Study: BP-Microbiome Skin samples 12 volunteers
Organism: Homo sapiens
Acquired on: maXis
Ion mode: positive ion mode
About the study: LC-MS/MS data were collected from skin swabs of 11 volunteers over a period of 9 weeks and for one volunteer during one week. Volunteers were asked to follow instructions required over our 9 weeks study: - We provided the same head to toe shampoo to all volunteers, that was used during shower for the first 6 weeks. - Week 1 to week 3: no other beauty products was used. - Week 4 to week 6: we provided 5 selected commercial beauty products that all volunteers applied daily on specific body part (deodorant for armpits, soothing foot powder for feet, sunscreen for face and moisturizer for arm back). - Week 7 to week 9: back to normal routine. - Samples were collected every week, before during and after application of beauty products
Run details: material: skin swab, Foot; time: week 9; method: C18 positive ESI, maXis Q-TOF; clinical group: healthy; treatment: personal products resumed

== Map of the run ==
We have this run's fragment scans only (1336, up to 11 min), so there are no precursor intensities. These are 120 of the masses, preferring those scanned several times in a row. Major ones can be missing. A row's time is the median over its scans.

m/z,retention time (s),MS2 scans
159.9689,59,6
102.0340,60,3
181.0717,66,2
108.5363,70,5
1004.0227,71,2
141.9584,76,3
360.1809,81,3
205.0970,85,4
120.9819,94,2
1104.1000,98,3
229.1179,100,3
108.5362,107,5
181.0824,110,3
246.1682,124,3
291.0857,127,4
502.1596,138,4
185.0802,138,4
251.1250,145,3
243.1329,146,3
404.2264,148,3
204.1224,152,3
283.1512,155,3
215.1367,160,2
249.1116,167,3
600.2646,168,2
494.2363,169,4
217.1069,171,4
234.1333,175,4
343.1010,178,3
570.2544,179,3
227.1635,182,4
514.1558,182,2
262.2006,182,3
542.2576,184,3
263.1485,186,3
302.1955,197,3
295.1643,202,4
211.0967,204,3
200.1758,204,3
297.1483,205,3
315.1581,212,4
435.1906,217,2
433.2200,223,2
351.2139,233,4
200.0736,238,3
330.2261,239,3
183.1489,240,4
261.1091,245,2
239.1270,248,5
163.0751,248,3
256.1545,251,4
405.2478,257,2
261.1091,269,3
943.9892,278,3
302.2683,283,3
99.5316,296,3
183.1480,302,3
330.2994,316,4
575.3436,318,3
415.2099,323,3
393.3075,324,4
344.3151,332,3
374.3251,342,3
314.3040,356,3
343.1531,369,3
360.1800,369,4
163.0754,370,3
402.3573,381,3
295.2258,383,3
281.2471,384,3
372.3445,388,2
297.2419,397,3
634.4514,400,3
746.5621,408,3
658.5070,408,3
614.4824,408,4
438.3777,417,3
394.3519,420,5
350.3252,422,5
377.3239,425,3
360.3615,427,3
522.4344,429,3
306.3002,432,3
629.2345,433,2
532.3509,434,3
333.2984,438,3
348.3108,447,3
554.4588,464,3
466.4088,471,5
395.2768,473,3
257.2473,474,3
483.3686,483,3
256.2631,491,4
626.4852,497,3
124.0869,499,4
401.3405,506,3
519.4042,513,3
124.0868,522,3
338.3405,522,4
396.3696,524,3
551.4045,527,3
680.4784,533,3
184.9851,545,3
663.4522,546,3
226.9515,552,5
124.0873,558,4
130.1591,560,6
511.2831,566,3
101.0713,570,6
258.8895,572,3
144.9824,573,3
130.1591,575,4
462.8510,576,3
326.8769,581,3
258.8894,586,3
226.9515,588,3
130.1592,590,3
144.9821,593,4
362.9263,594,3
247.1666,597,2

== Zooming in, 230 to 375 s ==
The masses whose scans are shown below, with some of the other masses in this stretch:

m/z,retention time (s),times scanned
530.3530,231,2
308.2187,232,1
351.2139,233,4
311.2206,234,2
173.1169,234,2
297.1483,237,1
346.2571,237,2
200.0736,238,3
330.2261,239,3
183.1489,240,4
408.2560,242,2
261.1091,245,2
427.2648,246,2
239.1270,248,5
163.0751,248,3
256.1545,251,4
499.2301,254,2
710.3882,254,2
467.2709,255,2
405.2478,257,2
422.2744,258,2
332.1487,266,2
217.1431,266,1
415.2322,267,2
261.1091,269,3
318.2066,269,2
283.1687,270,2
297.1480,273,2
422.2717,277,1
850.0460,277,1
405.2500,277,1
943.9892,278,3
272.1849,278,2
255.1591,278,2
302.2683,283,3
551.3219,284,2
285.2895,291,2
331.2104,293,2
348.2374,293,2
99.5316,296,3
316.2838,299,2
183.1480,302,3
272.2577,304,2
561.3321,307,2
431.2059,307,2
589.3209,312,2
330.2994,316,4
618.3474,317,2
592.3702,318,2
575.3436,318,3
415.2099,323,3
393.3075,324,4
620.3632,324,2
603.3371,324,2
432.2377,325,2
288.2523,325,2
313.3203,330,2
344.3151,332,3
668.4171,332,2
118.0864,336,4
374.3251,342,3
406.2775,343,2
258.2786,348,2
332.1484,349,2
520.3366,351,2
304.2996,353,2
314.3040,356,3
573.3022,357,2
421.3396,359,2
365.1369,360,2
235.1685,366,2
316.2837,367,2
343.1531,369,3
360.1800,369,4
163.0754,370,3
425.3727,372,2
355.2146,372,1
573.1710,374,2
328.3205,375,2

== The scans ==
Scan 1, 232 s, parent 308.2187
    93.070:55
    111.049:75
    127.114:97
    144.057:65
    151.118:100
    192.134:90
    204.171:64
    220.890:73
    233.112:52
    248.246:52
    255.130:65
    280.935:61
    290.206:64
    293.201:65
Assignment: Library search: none. No confident formula. Losses from the precursor: H2O to 290.206. By mass alone: 93.070 C7H9+.

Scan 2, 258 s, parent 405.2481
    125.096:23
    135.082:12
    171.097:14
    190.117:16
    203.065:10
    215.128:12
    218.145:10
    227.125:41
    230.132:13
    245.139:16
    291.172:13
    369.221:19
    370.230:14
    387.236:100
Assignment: Tentative composition C21H35F2O5+. This scan alone may not settle the call. (p = 0.66).
Peak assignments:
  387.236 C21H33F2O4+
  369.221 C21H31F2O3+
  245.139 C12H21O5+
  227.125 C13H17F2O+
  215.128 C11H19O4+
  203.065 C13H9F2+
  171.097 C10H13F2+
  135.082 C6H12FO2+
  125.096 C8H13O+
Possible structures for C21H34F2O5 [M+H]+ (probability):
  31% cobiprostone, CCC(C)CC(F)(F)C1(O)CCC2C(CC(=O)C2CCCCCCC(=O)O)O1
  69% something else

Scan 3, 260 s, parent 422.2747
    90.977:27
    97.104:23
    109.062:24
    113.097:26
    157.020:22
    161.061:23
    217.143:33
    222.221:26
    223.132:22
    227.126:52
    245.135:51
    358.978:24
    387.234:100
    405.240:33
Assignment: Tentative composition C21H38F2NO5+. This scan alone may not settle the call.

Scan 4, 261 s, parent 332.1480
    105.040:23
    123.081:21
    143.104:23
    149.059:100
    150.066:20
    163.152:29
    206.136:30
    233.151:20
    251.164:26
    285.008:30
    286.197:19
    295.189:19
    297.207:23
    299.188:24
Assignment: Tentative composition C18H22NO5+. This scan alone may not settle the call. Much of the strong signal is not assigned to this ion.

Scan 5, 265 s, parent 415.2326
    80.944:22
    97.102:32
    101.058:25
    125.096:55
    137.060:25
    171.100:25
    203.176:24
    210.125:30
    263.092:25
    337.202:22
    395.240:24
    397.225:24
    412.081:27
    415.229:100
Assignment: Tentative composition C21H35O8+. Another ion of the same compound would help confirm this. Much of the strong signal is not assigned to this ion.

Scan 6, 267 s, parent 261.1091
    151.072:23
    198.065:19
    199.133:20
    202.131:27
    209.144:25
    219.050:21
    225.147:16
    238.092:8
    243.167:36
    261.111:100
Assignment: Tentative composition C13H18NaO4+. This scan alone may not settle the call.

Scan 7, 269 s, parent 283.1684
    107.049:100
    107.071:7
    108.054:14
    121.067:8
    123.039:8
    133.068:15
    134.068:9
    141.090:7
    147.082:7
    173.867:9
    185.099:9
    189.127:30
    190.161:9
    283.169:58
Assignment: Tentative composition C19H23O2+. This scan alone may not settle the call. (p = 0.89).
Peak assignments:
  283.169 C19H23O2+ precursor
  189.127 C13H17O+
  141.090 C8H13O2+
  107.049 C7H7O+

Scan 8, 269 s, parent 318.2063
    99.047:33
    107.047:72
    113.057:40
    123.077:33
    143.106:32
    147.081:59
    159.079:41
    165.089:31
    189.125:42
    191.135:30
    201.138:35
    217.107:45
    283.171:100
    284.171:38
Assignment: Tentative composition C19H28NO3+. Much of the strong signal is not assigned to this ion.

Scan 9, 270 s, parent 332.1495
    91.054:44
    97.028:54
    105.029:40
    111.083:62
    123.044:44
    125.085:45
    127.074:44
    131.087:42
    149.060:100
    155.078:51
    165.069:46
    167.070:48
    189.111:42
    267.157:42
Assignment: Tentative composition C18H22NO5+. Much of the strong signal is not assigned to this ion.

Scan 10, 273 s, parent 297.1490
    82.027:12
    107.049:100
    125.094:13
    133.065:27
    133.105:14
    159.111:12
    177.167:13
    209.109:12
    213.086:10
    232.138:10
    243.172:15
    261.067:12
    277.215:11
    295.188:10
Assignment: C19H21O3+; most likely C19H20O3 as [M+H]+. No structure assigned.

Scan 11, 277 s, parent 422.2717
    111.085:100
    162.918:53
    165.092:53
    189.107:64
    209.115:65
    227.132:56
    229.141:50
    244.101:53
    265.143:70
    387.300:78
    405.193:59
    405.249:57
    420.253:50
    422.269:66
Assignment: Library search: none. No confident formula.

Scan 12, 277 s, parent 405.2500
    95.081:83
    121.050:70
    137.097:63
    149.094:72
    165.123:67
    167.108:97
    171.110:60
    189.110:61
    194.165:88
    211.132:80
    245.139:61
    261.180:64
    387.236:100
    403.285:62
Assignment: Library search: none. No confident formula. Losses from the precursor: H2O to 387.236. By mass alone: 137.097 C9H13O+.

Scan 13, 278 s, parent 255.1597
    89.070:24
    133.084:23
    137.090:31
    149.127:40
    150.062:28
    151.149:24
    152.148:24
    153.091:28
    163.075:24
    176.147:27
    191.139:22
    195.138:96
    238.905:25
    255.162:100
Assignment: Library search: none. No confident formula. Losses from the precursor: C2H4O2 to 195.138. By mass alone: 151.149 C11H19+.

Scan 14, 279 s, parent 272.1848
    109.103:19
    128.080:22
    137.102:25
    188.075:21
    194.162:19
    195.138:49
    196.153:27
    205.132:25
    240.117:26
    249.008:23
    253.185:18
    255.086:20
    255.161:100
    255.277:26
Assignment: Tentative composition C14H26NO4+. This scan alone may not settle the call.

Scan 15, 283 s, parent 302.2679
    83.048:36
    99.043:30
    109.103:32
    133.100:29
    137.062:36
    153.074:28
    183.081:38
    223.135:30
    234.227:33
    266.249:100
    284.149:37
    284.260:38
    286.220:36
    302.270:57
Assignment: Ion formula C17H36NO3+; adduct and structure open. This scan alone may not settle the call.

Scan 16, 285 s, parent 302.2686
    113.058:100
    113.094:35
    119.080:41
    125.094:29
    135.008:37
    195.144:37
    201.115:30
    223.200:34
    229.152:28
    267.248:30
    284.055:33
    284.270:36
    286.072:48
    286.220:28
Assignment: Ion formula C17H36NO3+; adduct and structure open. This scan alone may not settle the call. Much of the strong signal is not assigned to this ion.

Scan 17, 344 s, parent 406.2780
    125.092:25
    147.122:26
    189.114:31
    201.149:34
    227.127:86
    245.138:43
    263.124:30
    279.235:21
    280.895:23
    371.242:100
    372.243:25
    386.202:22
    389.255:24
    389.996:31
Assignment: Ion formula C20H40NO7+; adduct and structure open. This scan alone may not settle the call. Much of the strong signal is not assigned to this ion.

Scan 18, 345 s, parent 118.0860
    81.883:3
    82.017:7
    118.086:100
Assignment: Tentative composition C5H12NO2+. This scan alone may not settle the call.

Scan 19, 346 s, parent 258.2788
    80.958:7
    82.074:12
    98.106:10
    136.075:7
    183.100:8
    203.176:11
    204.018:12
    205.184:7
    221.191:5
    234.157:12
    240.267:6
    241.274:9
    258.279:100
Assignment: Tentative composition C16H36NO+. This scan alone may not settle the call.

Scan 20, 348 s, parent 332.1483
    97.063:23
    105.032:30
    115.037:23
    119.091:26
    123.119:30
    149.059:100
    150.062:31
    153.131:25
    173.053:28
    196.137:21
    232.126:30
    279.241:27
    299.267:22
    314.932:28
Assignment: Tentative composition C18H22NO5+. Much of the strong signal is not assigned to this ion.

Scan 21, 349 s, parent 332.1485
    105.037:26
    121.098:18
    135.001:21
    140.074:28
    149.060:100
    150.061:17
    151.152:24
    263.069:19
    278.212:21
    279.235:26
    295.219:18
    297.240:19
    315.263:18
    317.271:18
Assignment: Tentative composition C18H22NO5+. This scan alone may not settle the call. Much of the strong signal is not assigned to this ion.

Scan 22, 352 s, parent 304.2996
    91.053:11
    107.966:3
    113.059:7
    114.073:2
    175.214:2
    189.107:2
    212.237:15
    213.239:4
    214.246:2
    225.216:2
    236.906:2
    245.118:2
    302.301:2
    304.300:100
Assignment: Ion formula C21H38N+; adduct and structure open.

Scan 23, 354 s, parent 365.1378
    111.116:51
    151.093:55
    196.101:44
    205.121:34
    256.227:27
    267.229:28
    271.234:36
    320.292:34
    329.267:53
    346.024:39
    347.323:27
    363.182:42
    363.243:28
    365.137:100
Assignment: Tentative composition C20H22NaO5+. Another ion of the same compound would help confirm this. Much of the strong signal is not assigned to this ion.

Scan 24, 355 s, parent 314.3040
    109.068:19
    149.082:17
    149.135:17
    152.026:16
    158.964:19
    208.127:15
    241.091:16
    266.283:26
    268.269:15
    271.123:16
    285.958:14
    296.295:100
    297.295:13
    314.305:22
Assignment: Ion formula C19H40NO2+; adduct and structure open. This scan alone may not settle the call. Much of the strong signal is not assigned to this ion.

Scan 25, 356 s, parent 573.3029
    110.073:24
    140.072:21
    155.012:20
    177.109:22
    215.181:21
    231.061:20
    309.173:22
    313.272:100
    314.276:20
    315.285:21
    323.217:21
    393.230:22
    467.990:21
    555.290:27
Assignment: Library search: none. No confident formula. Losses from the precursor: H2O to 555.290.

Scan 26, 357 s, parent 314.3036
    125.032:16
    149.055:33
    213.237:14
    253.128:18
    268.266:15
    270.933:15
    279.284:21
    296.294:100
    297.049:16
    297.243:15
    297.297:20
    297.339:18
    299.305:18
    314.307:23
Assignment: Ion formula C19H40NO2+; adduct and structure open. This scan alone may not settle the call. Much of the strong signal is not assigned to this ion.

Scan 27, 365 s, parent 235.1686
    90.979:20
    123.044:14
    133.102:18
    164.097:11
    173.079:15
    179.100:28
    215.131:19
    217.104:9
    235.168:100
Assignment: Tentative composition C15H23O2+. This scan alone may not settle the call.

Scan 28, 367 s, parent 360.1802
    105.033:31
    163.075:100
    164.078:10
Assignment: [M+NH4]+ of C20H22O5; best candidate, uncertain: Di(propylene glycol) dibenzoate, CC(COCC(C)OC(=O)c1ccccc1)OC(=O)c1ccccc1. (p = 0.62).
Peak assignments:
  163.075 C10H11O2+
  105.033 C7H5O+
Possible structures for C20H22O5 [M+NH4]+ (probability):
  62% Di(propylene glycol) dibenzoate, CC(COCC(C)OC(=O)c1ccccc1)OC(=O)c1ccccc1
  14% 2-(2-benzoyloxypropoxy)propyl benzoate, CC(COC(=O)c1ccccc1)OCC(C)OC(=O)c1ccccc1
  6% 2-(1-benzoyloxypropan-2-yloxy)propyl benzoate, CC(COC(=O)c1ccccc1)OC(C)COC(=O)c1ccccc1
  4% 3-(3-benzoyloxypropoxy)propyl benzoate, O=C(OCCCOCCCOC(=O)c1ccccc1)c1ccccc1
  14% something else

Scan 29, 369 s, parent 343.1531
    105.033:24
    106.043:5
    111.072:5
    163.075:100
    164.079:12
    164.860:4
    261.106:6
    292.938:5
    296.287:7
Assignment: Elutes with scan 28, and together they fit one molecule, C20H22O5, as [M+NH4]+ there and [M+H]+ here. [M+H]+ of C20H22O5; best candidate, uncertain: Di(propylene glycol) dibenzoate, CC(COCC(C)OC(=O)c1ccccc1)OC(=O)c1ccccc1. This scan alone may not settle the call. (p = 0.53).
Peak assignments:
  163.075 C10H11O2+
  105.033 C7H5O+
Possible structures for C20H22O5 [M+H]+ (probability):
  53% Di(propylene glycol) dibenzoate, CC(COCC(C)OC(=O)c1ccccc1)OC(=O)c1ccccc1
  9% 3-(3-benzoyloxypropoxy)propyl benzoate, O=C(OCCCOCCCOC(=O)c1ccccc1)c1ccccc1
  7% 2-(2-benzoyloxypropoxy)propyl benzoate, CC(COC(=O)c1ccccc1)OCC(C)OC(=O)c1ccccc1
  3% 3-(2-benzoyloxypropoxy)propyl benzoate, CC(COCCCOC(=O)c1ccccc1)OC(=O)c1ccccc1
  28% something else

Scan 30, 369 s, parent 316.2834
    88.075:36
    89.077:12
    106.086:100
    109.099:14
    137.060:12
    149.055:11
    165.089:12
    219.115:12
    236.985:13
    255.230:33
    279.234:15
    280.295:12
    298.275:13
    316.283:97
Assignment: Tentatively N,N-bis(2-hydroxyethyl)tetradecanamide, CCCCCCCCCCCCCC(=O)N(CCO)CCO or a related isomer (C18H37NO3, [M+H]+). (p = 0.69).
Peak assignments:
  316.283 C18H38NO3+ precursor
  298.275 C18H36NO2+
  255.230 C16H31O2+
  106.086 C4H12NO2+
  88.075 C4H10NO+

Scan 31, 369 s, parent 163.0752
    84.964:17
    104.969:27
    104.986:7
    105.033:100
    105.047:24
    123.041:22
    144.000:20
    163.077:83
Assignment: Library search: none. Candidate ion formulas, none certain: C10H11O2+, score 0.10.

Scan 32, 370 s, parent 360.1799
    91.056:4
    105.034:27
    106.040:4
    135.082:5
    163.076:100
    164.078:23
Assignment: Tentative composition C20H26NO5+. This scan alone may not settle the call. (p = 0.88).
Peak assignments:
  163.076 C10H11O2+
  105.034 C7H5O+

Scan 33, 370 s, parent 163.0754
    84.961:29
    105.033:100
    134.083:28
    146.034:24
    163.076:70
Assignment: Tentative composition C10H11O2+. May be an in-source fragment. (p = 0.90).
Peak assignments:
  163.076 C10H11O2+ precursor
  105.033 C7H5O+

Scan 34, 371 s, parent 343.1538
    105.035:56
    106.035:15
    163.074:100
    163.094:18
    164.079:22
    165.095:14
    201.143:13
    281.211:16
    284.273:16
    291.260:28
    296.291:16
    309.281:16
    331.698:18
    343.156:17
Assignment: Comes out with scan 28, and the two masses fit one molecule, C20H22O5, as [M+NH4]+ there and [M+H]+ here. Tentatively Di(propylene glycol) dibenzoate, CC(COCC(C)OC(=O)c1ccccc1)OC(=O)c1ccccc1 or a related isomer (C20H22O5, [M+H]+). Much of the strong signal is not assigned to this ion.

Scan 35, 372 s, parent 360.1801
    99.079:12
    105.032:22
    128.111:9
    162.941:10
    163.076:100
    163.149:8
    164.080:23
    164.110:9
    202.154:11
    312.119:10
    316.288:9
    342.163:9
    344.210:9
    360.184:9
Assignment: Tentative composition C20H26NO5+. (p = 0.54).
Peak assignments:
  360.184 C20H26NO5+ precursor
  163.149 C12H19+
  163.076 C10H11O2+
  105.032 C7H5O+
  99.079 C6H11O+

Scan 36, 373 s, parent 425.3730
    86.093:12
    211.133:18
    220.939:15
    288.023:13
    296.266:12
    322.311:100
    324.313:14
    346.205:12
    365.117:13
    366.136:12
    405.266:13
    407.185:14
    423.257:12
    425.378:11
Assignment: Tentative composition C25H49N2O3+. Much of the strong signal is not assigned to this ion.

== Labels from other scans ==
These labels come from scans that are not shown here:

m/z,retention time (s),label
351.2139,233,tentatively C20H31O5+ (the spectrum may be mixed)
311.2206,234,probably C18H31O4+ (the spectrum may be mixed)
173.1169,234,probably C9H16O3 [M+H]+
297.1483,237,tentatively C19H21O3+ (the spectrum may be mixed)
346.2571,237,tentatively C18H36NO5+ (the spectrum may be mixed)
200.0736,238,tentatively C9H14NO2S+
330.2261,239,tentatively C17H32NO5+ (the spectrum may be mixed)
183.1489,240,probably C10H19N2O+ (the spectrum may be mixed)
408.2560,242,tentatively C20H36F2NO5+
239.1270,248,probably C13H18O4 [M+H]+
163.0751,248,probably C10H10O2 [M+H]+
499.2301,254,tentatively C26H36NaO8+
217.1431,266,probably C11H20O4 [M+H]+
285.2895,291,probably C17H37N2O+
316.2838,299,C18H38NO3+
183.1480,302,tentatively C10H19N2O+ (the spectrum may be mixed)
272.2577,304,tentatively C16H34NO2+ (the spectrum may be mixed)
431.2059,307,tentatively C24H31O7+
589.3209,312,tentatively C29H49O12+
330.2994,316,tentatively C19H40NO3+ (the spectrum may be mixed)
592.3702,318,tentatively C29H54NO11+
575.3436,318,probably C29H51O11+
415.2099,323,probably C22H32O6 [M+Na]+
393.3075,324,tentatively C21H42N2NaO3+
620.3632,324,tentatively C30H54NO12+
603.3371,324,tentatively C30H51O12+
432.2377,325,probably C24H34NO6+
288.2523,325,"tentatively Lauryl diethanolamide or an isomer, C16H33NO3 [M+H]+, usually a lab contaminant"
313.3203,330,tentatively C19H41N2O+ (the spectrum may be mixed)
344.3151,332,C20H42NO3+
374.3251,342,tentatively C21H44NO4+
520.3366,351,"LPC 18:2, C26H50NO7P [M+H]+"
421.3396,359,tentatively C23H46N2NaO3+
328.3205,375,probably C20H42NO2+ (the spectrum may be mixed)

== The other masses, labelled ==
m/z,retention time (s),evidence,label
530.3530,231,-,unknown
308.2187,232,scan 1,unknown
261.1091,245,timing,probably [M+Na]+ of the molecule that gives 239.1270 (C13H18O4)
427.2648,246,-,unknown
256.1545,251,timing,probably [M+NH4]+ of the molecule that gives 239.1270 (C13H18O4)
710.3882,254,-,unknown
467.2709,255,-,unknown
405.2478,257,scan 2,tentatively C21H35F2O5+
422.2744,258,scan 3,tentatively C21H38F2NO5+
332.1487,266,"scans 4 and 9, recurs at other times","tentatively C18H22NO5+ (the spectrum may be mixed) (perhaps background, or a peak's tail)"
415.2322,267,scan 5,tentatively C21H35O8+ (the spectrum may be mixed)
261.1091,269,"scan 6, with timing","tentatively C13H18NaO4+, though it may just be [M+2Na-H]+ of the molecule that gives 217.1431 (C11H20O4)"
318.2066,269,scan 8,tentatively C19H28NO3+ (the spectrum may be mixed)
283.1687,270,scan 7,tentatively C19H23O2+
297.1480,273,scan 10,probably C19H20O3 [M+H]+
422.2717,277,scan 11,unknown
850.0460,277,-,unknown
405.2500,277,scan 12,unknown
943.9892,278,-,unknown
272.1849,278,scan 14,tentatively C14H26NO4+
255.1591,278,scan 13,unknown
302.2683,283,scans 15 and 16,probably C17H36NO3+
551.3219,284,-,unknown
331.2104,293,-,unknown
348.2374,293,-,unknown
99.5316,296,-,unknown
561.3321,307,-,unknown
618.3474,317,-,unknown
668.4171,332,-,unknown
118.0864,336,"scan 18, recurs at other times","tentatively C5H12NO2+ (perhaps background, or a peak's tail)"
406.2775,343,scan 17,probably C20H40NO7+ (the spectrum may be mixed)
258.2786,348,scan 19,tentatively C16H36NO+
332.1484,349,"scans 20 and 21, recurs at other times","tentatively C18H22NO5+ (the spectrum may be mixed) (perhaps background, or a peak's tail)"
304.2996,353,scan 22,probably C21H38N+
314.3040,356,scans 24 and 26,probably C19H40NO2+ (the spectrum may be mixed)
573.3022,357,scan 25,unknown
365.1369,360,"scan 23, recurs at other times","tentatively C20H22NaO5+ (the spectrum may be mixed) (perhaps background, or a peak's tail)"
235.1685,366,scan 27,tentatively C15H23O2+
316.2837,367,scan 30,"tentatively N,N-bis(2-hydroxyethyl)tetradecanamide or an isomer, C18H37NO3 [M+H]+, usually a lab contaminant"
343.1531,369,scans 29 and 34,"tentatively Di(propylene glycol) dibenzoate, C20H22O5 [M+H]+, usually a lab contaminant"
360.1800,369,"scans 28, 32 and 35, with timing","probably [M+NH4]+ of the molecule that gives 343.1531 (tentatively Di(propylene glycol) dibenzoate), usually a lab contaminant"
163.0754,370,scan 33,tentatively C10H11O2+
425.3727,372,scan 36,tentatively C25H49N2O3+ (the spectrum may be mixed)
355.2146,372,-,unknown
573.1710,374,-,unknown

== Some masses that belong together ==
- At 248 s, 3 masses probably come from one molecule, C13H18O4: 239.1270 [M+H]+, 261.1091 [M+Na]+ and 256.1545 [M+NH4]+.
- At 369 s, 2 masses probably come from one molecule, tentatively Di(propylene glycol) dibenzoate (C20H22O5), usually a lab contaminant: 343.1531 [M+H]+ and 360.1800 [M+NH4]+.